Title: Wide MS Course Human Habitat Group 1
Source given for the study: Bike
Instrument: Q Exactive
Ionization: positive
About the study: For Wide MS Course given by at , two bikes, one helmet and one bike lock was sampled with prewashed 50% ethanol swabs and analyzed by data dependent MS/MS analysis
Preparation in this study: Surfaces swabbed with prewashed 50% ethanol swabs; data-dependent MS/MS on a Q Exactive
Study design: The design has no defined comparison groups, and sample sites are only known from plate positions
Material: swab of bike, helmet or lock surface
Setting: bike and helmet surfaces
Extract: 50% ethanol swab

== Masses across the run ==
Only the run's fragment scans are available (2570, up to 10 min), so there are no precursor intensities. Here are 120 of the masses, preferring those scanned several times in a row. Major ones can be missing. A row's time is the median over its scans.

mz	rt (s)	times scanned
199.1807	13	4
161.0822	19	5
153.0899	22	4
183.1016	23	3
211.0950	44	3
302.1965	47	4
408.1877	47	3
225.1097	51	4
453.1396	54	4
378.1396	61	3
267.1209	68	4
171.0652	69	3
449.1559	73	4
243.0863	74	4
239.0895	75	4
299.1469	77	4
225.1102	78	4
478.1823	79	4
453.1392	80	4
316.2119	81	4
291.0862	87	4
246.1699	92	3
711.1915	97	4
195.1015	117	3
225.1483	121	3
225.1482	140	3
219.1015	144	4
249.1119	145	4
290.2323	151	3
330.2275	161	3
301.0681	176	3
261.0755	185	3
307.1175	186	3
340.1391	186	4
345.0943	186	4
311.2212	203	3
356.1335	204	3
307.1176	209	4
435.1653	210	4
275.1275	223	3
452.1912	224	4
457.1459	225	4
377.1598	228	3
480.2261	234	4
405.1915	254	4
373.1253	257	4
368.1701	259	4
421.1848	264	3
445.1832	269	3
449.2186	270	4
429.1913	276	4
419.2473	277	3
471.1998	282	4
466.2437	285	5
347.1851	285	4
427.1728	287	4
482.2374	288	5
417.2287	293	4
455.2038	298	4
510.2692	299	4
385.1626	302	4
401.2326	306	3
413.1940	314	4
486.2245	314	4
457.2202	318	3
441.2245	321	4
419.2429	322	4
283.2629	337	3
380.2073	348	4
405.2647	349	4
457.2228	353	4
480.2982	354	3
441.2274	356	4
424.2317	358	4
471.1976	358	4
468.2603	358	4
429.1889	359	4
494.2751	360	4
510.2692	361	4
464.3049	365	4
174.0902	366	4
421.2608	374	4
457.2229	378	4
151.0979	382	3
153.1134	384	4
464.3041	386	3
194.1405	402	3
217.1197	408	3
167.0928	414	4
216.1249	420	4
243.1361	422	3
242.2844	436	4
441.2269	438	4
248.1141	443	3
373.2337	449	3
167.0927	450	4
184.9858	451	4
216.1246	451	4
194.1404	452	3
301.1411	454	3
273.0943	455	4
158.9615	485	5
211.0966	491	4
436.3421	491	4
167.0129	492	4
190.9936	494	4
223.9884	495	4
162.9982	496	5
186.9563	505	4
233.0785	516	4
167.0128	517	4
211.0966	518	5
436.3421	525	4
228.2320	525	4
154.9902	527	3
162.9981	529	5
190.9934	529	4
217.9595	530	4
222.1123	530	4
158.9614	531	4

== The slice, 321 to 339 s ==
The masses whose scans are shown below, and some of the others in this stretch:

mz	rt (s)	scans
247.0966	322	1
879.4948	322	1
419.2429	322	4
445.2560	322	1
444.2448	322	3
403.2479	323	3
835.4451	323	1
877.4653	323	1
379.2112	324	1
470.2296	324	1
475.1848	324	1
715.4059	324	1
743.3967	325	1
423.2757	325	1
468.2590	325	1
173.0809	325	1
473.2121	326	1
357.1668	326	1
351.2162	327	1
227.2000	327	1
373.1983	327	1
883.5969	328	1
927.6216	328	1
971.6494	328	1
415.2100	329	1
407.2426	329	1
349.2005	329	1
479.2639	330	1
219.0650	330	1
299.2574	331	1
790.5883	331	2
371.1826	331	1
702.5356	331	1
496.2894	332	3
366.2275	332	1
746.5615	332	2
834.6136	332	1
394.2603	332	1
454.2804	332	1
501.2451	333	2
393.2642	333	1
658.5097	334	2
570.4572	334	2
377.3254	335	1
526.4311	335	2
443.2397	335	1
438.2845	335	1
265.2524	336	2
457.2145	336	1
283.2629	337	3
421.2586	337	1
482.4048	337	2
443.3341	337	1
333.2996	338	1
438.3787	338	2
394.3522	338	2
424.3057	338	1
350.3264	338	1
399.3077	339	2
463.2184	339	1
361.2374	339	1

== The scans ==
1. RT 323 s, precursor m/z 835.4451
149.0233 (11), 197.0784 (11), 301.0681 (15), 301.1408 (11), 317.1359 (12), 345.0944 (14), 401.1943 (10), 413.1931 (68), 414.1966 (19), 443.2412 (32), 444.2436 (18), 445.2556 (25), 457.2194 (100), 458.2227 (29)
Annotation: Tentative composition C42H68NaO15+.
Peaks: 197.0784 C8H14NaO4+ | 301.0681 C14H14NaO6+ | 301.1408 C16H22NaO4+ | 317.1359 C16H22NaO5+ | 345.0944 C16H18NaO7+ | 413.1931 C22H30NaO6+ | 445.2556 C24H38NaO6+ | 457.2194 C24H34NaO7+

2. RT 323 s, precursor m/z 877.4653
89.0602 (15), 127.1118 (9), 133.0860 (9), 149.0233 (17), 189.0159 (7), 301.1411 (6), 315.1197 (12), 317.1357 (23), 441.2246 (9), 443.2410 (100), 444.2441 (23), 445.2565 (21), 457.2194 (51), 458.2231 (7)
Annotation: Fragments with one fitting formula: 133.0860 C6H13O3+, 127.1118 C8H15O+, 89.0602 C4H9O2+.

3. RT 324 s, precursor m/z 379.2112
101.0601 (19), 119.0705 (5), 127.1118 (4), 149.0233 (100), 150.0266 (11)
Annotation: Ion C21H31O6+, likely [M+H]+ of C21H30O6; structure open.
Structure candidates for C21H30O6 [M+H]+, most likely first: 10% CCCCCCCCOC(=O)c1ccccc1C(=O)OCCCCC(=O)O (in silico) | 90% not listed
Peaks: 101.0601 C5H9O2+ | 119.0705 C5H11O3+

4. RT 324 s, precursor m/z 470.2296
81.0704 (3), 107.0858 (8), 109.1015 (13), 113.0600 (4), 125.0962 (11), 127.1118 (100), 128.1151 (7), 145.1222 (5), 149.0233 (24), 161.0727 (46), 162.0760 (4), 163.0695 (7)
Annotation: Tentative composition C28H31F3NO2+.
Peaks: 109.1015 C8H13+ | 127.1118 C8H15O+ | 145.1222 C8H17O2+

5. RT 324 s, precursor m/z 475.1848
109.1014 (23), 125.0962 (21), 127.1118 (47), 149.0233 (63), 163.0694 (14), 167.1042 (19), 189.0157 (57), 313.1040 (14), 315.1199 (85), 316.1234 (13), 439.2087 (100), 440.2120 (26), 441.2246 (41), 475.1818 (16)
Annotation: Losses from the precursor: HCl to 439.2087. Fragments with one fitting formula: 127.1118 C8H15O+, 109.1014 C8H13+.

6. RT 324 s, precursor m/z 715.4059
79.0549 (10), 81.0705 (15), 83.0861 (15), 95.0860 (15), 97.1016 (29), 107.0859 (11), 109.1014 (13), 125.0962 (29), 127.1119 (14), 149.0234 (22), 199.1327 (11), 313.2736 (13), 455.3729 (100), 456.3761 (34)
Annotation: Formula candidates: C40H59O11+, score 0.57. Top candidate: [M+H]+ of C40H58O11. Under C40H59O11+: peaks explained: 455.3729 C27H51O5+, 313.2736 C19H37O3+, 199.1327 C11H19O3+, 127.1119 C8H15O+, 109.1014 C8H13+, 107.0859 C8H11+, 97.1016 C7H13+, 95.0860 C7H11+, 83.0861 C6H11+, 81.0705 C6H9+, 79.0549 C6H7+.

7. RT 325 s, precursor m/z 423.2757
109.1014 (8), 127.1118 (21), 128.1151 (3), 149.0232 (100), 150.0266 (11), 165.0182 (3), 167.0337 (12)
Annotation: Tentative composition C24H39O6+.
Peaks: 109.1014 C8H13+ | 127.1118 C8H15O+ | 167.0337 C8H7O4+

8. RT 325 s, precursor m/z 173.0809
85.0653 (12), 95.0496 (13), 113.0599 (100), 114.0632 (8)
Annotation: Ion C8H13O4+, likely [M+H]+ of C8H12O4; structure open.
Peaks: 85.0653 C5H9O+ (C3H4O3 lost) | 95.0496 C6H7O+ (C2H6O3 lost) | 113.0599 C6H9O2+ (C2H4O2 lost)

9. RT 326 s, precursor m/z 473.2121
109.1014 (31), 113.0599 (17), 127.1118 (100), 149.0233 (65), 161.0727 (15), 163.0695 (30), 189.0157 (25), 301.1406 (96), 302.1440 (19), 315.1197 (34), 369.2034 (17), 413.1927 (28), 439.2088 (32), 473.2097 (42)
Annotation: Tentative composition C24H34NaO8+. Another ion of the same compound would help confirm this.
Peaks: 109.1014 C8H13+ | 113.0599 C6H9O2+ | 127.1118 C8H15O+ | 189.0157 C8H6NaO4+ | 301.1406 C16H22NaO4+ | 315.1197 C16H20NaO5+ | 369.2034 C21H30NaO4+ | 413.1927 C22H30NaO6+ (C2H4O2 lost) | 473.2097 C24H34NaO8+ precursor

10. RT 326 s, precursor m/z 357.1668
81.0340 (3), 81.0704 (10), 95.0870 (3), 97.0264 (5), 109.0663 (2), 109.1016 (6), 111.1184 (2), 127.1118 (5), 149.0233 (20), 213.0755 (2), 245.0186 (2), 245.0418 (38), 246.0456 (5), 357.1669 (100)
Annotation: Tentative composition C19H26NaO5+.
Peaks: 81.0340 C5H5O+ | 81.0704 C6H9+ | 97.0264 C3H6NaO2+ | 109.1016 C8H13+ | 127.1118 C8H15O+ | 213.0755 C10H13O5+ | 245.0418 C11H10NaO5+ | 357.1669 C19H26NaO5+ precursor

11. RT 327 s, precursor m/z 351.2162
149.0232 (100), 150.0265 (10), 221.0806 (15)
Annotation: Tentatively 2-O-(2-methoxyethyl) 1-O-nonyl benzene-1,2-dicarboxylate, CCCCCCCCCOC(=O)c1ccccc1C(=O)OCCOC or a related isomer (C20H30O5, [M+H]+). Class: Benzene and substituted derivatives.
Peaks: 221.0806 C12H13O4+

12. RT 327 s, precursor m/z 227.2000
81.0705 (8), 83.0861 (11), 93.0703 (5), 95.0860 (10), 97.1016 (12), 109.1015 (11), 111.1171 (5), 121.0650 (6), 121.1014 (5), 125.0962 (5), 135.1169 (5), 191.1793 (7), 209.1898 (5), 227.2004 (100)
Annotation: Ion C14H27O2+, likely [M+H]+ of C14H26O2; structure open.
Structure candidates, most likely first: 25% delta-Tetradecalactone, CCCCCCCCCC1CCCC(=O)O1 as [M+H]+ | 7% gamma-Tetradecalactone, CCCCCCCCCCC1CCC(=O)O1 as [M+H]+ | 6% hydroxytetradecanoate, CCCCCCCCCCCC(O)CC(=O)O as [M+H-H2O]+ | 62% not listed
Peaks: 81.0705 C6H9+ | 83.0861 C6H11+ | 93.0703 C7H9+ | 95.0860 C7H11+ | 97.1016 C7H13+ | 109.1015 C8H13+ | 111.1171 C8H15+ | 121.1014 C9H13+ | 191.1793 C14H23+ (2 H2O lost) | 209.1898 C14H25O+ (H2O lost) | 227.2004 C14H27O2+ precursor

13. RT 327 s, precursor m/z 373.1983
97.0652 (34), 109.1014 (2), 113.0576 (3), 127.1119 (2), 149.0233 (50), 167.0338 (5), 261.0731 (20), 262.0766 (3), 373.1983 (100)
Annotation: Comes out with scan 11, and the two masses fit one molecule, C20H30O5, as [M+H]+ there and [M+Na]+ here. So this ion is probably C20H30NaO5+.
Structure candidates for C20H30O5 [M+Na]+, most likely first: 21% CCCCC(CC)COC(=O)c1ccccc1C(=O)OCCCOC | 8% CCCCCCCCOC(=O)c1ccccc1C(=O)OCCCCO (in silico) | 6% 2-O-(2-ethoxyethyl) 1-O-octyl benzene-1,2-dicarboxylate, CCCCCCCCOC(=O)c1ccccc1C(=O)OCCOCC | 65% not listed
Peaks: 97.0652 C6H9O+ | 113.0576 C4H10NaO2+ | 127.1119 C8H15O+ | 167.0338 C8H7O4+ | 261.0731 C12H14NaO5+ | 373.1983 C20H30NaO5+ precursor

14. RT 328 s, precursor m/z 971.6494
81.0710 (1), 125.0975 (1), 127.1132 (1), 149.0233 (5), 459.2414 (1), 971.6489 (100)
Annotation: Ion C47H96NaO18+, likely [M+Na]+ of C47H96O18; structure open. Another ion of the same compound would help confirm this.
Peaks: 459.2414 C19H39O12+ | 971.6489 C47H96NaO18+ precursor

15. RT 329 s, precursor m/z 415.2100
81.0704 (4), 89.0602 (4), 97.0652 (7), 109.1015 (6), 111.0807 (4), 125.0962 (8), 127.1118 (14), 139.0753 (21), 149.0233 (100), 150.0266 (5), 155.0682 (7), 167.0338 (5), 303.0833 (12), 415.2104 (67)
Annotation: Tentative composition C22H32NaO6+.
Peaks: 81.0704 C6H9+ | 97.0652 C6H9O+ | 109.1015 C8H13+ | 127.1118 C8H15O+ | 139.0753 C8H11O2+ | 155.0682 C6H12NaO3+ | 167.0338 C8H7O4+ | 303.0833 C14H16NaO6+ | 415.2104 C22H32NaO6+ precursor

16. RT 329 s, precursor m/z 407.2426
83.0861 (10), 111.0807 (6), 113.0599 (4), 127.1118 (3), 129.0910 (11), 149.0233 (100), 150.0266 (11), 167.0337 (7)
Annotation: Ion C23H35O6+, likely [M+H]+ of C23H34O6; structure open.
Peaks: 83.0861 C6H11+ | 111.0807 C7H11O+ | 113.0599 C6H9O2+ | 129.0910 C7H13O2+ | 167.0337 C8H7O4+

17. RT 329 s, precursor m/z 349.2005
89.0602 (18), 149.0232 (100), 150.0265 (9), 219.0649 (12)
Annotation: Ion C20H29O5+, likely [M+H]+ of C20H28O5; structure open. Class: Benzene and substituted derivatives.
Peaks: 219.0649 C12H11O4+

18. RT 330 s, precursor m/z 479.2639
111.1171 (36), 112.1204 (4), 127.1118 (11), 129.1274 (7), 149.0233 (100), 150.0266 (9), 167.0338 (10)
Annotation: The ion is C26H39O8+. Another ion of the same compound would help confirm this.
Peaks: 111.1171 C8H15+ | 127.1118 C8H15O+ | 129.1274 C8H17O+ | 167.0338 C8H7O4+

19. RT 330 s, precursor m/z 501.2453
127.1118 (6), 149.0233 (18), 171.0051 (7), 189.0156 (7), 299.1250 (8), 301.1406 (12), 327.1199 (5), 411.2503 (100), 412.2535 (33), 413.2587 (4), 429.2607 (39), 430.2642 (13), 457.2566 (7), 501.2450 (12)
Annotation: Ion C26H38NaO8+, likely [M+Na]+ of C26H38O8; structure open.
Peaks: 127.1118 C8H15O+ | 189.0156 C8H6NaO4+ | 299.1250 C16H20NaO4+ | 301.1406 C16H22NaO4+ | 327.1199 C17H20NaO5+ | 411.2503 C24H36NaO4+ (C2H2O4 lost) | 429.2607 C24H38NaO5+ (C2O3 lost) | 457.2566 C25H38NaO6+ (CO2 lost) | 501.2450 C26H38NaO8+ precursor

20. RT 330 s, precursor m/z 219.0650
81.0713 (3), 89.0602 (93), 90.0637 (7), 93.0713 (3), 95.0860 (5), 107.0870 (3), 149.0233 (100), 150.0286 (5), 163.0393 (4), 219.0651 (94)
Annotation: Tentative composition C12H11O4+. The call may need more than this one scan.
Peaks: 163.0393 C9H7O3+ (C3H4O lost) | 219.0651 C12H11O4+ precursor

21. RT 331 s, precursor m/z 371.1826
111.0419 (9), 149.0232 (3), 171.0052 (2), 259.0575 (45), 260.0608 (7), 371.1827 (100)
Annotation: Appears at about the same time as scan 17, and together they fit one molecule, C20H28O5, as [M+H]+ there and [M+Na]+ here. The ion is then C20H28NaO5+.
Peaks: 111.0419 C4H8NaO2+ | 259.0575 C12H12NaO5+ | 371.1827 C20H28NaO5+ precursor

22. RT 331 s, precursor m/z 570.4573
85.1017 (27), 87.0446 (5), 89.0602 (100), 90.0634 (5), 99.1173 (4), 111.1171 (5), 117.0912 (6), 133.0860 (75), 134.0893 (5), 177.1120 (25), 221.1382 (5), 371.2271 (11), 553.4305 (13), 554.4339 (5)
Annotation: Level 3: related to the [M+NH4]+ ion of Polidocanol, CCCCCCCCCCCCOCCOCCOCCOCCOCCOCCOCCOCCOCCO, with -CH2O (-30.0106 Da). That gives C29H60O9 ([M+NH4]+). The formula is firmer than the structure.
Peaks: 85.1017 C6H13+ | 87.0446 C4H7O2+ | 89.0602 C4H9O2+ | 99.1173 C7H15+ | 111.1171 C8H15+ | 117.0912 C6H13O2+ | 133.0860 C6H13O3+ | 177.1120 C8H17O4+ | 221.1382 C10H21O5+ | 371.2271 C16H35O9+ | 553.4305 C29H61O9+ (NH3 lost)

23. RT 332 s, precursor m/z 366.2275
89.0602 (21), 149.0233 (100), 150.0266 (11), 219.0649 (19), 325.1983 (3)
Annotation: Elutes with scan 17, and together they fit one molecule, C20H28O5, as [M+H]+ there and [M+NH4]+ here. So this ion is probably C20H32NO5+.

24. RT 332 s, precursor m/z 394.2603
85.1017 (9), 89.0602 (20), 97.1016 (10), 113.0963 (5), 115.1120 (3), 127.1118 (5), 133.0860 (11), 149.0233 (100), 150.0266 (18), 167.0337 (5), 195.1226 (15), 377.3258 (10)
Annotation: Fragments with one fitting formula: 133.0860 C6H13O3+, 97.1016 C7H13+, 89.0602 C4H9O2+, 85.1017 C6H13+. Formula candidates: C22H36NO5+, score 0.32.

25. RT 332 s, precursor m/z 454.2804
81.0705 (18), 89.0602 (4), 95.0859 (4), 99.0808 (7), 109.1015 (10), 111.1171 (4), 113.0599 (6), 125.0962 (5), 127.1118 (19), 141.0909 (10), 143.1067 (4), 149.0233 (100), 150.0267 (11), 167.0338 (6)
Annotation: Tentative composition C24H40NO7+.
Peaks: 81.0705 C6H9+ | 95.0859 C7H11+ | 99.0808 C6H11O+ | 109.1015 C8H13+ | 113.0599 C6H9O2+ | 127.1118 C8H15O+ | 141.0909 C8H13O2+ | 167.0338 C8H7O4+

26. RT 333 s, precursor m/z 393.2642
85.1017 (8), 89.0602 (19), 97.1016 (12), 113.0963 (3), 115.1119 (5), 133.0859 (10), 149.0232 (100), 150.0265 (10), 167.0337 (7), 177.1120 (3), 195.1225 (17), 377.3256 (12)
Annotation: Ion C23H37O5+, likely [M+H]+ of C23H36O5; structure open.
Peaks: 85.1017 C6H13+ | 97.1016 C7H13+ | 115.1119 C7H15O+ | 167.0337 C8H7O4+ | 195.1225 C8H19O5+

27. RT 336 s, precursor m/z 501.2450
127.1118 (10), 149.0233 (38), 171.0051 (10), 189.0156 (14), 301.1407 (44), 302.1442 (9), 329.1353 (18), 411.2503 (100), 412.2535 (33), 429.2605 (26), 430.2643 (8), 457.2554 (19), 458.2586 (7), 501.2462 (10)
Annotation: Ion C26H38NaO8+, likely [M+Na]+ of C26H38O8; structure open.
Peaks: 127.1118 C8H15O+ | 189.0156 C8H6NaO4+ | 301.1407 C16H22NaO4+ | 329.1353 C17H22NaO5+ | 411.2503 C24H36NaO4+ (C2H2O4 lost) | 429.2605 C24H38NaO5+ (C2O3 lost) | 457.2554 C25H38NaO6+ (CO2 lost) | 501.2462 C26H38NaO8+ precursor

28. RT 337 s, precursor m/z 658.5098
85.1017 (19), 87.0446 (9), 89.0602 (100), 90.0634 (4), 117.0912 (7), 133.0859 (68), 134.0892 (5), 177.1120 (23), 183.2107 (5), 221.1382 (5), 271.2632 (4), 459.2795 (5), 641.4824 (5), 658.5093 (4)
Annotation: Level 3: related to the [M+NH4]+ ion of Polidocanol, CCCCCCCCCCCCOCCOCCOCCOCCOCCOCCOCCOCCOCCO, with +C3H6O (+58.0419 Da). Ion C33H72NO11+, neutral C33H68O11. The formula is firmer than the structure.
Peaks: 85.1017 C6H13+ | 87.0446 C4H7O2+ | 89.0602 C4H9O2+ | 117.0912 C6H13O2+ | 133.0859 C6H13O3+ | 177.1120 C8H17O4+ | 221.1382 C10H21O5+ | 271.2632 C17H35O2+ | 641.4824 C33H69O11+ (NH3 lost) | 658.5093 C33H72NO11+ precursor

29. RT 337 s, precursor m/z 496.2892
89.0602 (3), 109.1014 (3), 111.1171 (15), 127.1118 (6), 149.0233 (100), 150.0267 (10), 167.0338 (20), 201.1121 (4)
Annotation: Comes out with scan 19, and the two masses fit one molecule, C26H38O8, as [M+Na]+ there and [M+NH4]+ here. The ion is then C26H42NO8+.
Peaks: 111.1171 C8H15+ | 127.1118 C8H15O+ | 167.0338 C8H7O4+ | 201.1121 C10H17O4+

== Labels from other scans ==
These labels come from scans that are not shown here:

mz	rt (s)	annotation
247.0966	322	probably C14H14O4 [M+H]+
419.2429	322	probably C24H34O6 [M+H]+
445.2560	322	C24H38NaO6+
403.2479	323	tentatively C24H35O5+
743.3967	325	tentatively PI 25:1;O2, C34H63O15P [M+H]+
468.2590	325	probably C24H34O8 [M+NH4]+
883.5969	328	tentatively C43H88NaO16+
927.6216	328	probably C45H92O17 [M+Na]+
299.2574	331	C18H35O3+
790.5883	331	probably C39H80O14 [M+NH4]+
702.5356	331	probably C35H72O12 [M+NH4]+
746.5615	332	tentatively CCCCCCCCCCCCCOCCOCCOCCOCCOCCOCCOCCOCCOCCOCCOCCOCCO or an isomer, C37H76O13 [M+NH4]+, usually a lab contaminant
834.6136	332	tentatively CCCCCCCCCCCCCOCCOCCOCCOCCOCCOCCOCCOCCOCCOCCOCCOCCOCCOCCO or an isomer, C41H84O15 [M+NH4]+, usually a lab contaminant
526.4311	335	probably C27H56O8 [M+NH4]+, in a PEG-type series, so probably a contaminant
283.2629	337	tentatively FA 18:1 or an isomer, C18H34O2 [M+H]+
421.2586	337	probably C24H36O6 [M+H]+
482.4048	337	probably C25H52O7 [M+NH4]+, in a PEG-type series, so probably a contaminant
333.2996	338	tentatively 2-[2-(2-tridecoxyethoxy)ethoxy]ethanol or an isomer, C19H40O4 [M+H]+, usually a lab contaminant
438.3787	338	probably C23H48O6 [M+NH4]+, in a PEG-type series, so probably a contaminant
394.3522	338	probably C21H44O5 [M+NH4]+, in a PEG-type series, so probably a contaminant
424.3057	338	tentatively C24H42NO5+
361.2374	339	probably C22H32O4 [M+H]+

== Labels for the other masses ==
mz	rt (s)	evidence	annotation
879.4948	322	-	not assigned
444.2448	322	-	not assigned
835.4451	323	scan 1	tentatively C42H68NaO15+
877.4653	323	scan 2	not assigned
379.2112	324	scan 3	probably C21H30O6 [M+H]+
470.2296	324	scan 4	tentatively C28H31F3NO2+
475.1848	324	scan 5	not assigned
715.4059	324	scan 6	not assigned
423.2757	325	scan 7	tentatively C24H39O6+
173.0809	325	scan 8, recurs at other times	probably C8H12O4 [M+H]+ (perhaps background, or a peak's tail)
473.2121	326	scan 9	tentatively C24H34NaO8+
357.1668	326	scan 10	tentatively C19H26NaO5+
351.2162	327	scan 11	tentatively 2-O-(2-methoxyethyl) 1-O-nonyl benzene-1,2-dicarboxylate or an isomer, C20H30O5 [M+H]+
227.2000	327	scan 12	probably C14H26O2 [M+H]+
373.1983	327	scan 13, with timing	probably [M+Na]+ of the molecule that gives 351.2162 (C20H30O5)
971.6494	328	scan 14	probably C47H96O18 [M+Na]+
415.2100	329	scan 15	tentatively C22H32NaO6+
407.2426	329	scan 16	probably C23H34O6 [M+H]+
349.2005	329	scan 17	probably C20H28O5 [M+H]+
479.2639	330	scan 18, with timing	probably [M+H]+ of the molecule that gives 496.2894 (C26H38O8)
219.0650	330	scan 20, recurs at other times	tentatively C12H11O4+ (perhaps background, or a peak's tail)
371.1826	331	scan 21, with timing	probably [M+Na]+ of the molecule that gives 349.2005 (C20H28O5)
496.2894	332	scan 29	probably C26H38O8 [M+NH4]+
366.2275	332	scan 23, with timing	probably [M+NH4]+ of the molecule that gives 349.2005 (C20H28O5)
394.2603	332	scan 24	not assigned
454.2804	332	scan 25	tentatively C24H40NO7+
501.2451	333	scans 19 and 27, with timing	probably [M+Na]+ of the molecule that gives 496.2894 (C26H38O8)
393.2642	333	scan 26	probably C23H36O5 [M+H]+
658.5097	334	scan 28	probably C33H68O11 [M+NH4]+
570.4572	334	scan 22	probably C29H60O9 [M+NH4]+, in a PEG-type series, so probably a contaminant
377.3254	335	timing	probably [M+H]+ of the molecule that gives 394.3522 (C21H44O5), in a PEG-type series, so probably a contaminant
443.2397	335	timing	probably [M+Na]+ of the molecule that gives 421.2586 (C24H36O6)
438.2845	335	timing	probably [M+NH4]+ of the molecule that gives 421.2586 (C24H36O6)
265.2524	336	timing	probably [M+H-H2O]+ of the molecule that gives 283.2629 (tentatively FA 18:1 or an isomer)
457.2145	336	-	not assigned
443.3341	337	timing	probably [M+Na]+ of the molecule that gives 438.3787 (C23H48O6), in a PEG-type series, so probably a contaminant
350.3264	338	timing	probably [M+NH4]+ of the molecule that gives 333.2996 (tentatively 2-[2-(2-tridecoxyethoxy)ethoxy]ethanol or an isomer), usually a lab contaminant
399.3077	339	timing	probably [M+Na]+ of the molecule that gives 394.3522 (C21H44O5), in a PEG-type series, so probably a contaminant
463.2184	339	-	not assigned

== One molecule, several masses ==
- At 327 s, 2 masses probably come from one molecule, tentatively 2-O-(2-methoxyethyl) 1-O-nonyl benzene-1,2-dicarboxylate or an isomer (C20H30O5): 351.2162 [M+H]+ and 373.1983 [M+Na]+.
- At 329 s, 3 masses probably come from one molecule, C20H28O5: 349.2005 [M+H]+, 371.1826 [M+Na]+ and 366.2275 [M+NH4]+.
- At 332 s, 3 masses probably come from one molecule, C26H38O8: 496.2894 [M+NH4]+, 479.2639 [M+H]+ and 501.2451 [M+Na]+.
- At 337 s, 2 masses probably come from one molecule, tentatively FA 18:1 or an isomer (C18H34O2): 283.2629 [M+H]+ and 265.2524 [M+H-H2O]+.
- At 337 s, 3 masses probably come from one molecule, C24H36O6: 421.2586 [M+H]+, 443.2397 [M+Na]+ and 438.2845 [M+NH4]+.
- At 338 s, 2 masses probably come from one molecule, tentatively 2-[2-(2-tridecoxyethoxy)ethoxy]ethanol or an isomer (C19H40O4), usually a lab contaminant: 333.2996 [M+H]+ and 350.3264 [M+NH4]+.
- At 338 s, 2 masses probably come from one molecule, C23H48O6, in a PEG-type series, so probably a contaminant: 438.3787 [M+NH4]+ and 443.3341 [M+Na]+.
- At 338 s, 3 masses probably come from one molecule, C21H44O5, in a PEG-type series, so probably a contaminant: 394.3522 [M+NH4]+, 377.3254 [M+H]+ and 399.3077 [M+Na]+.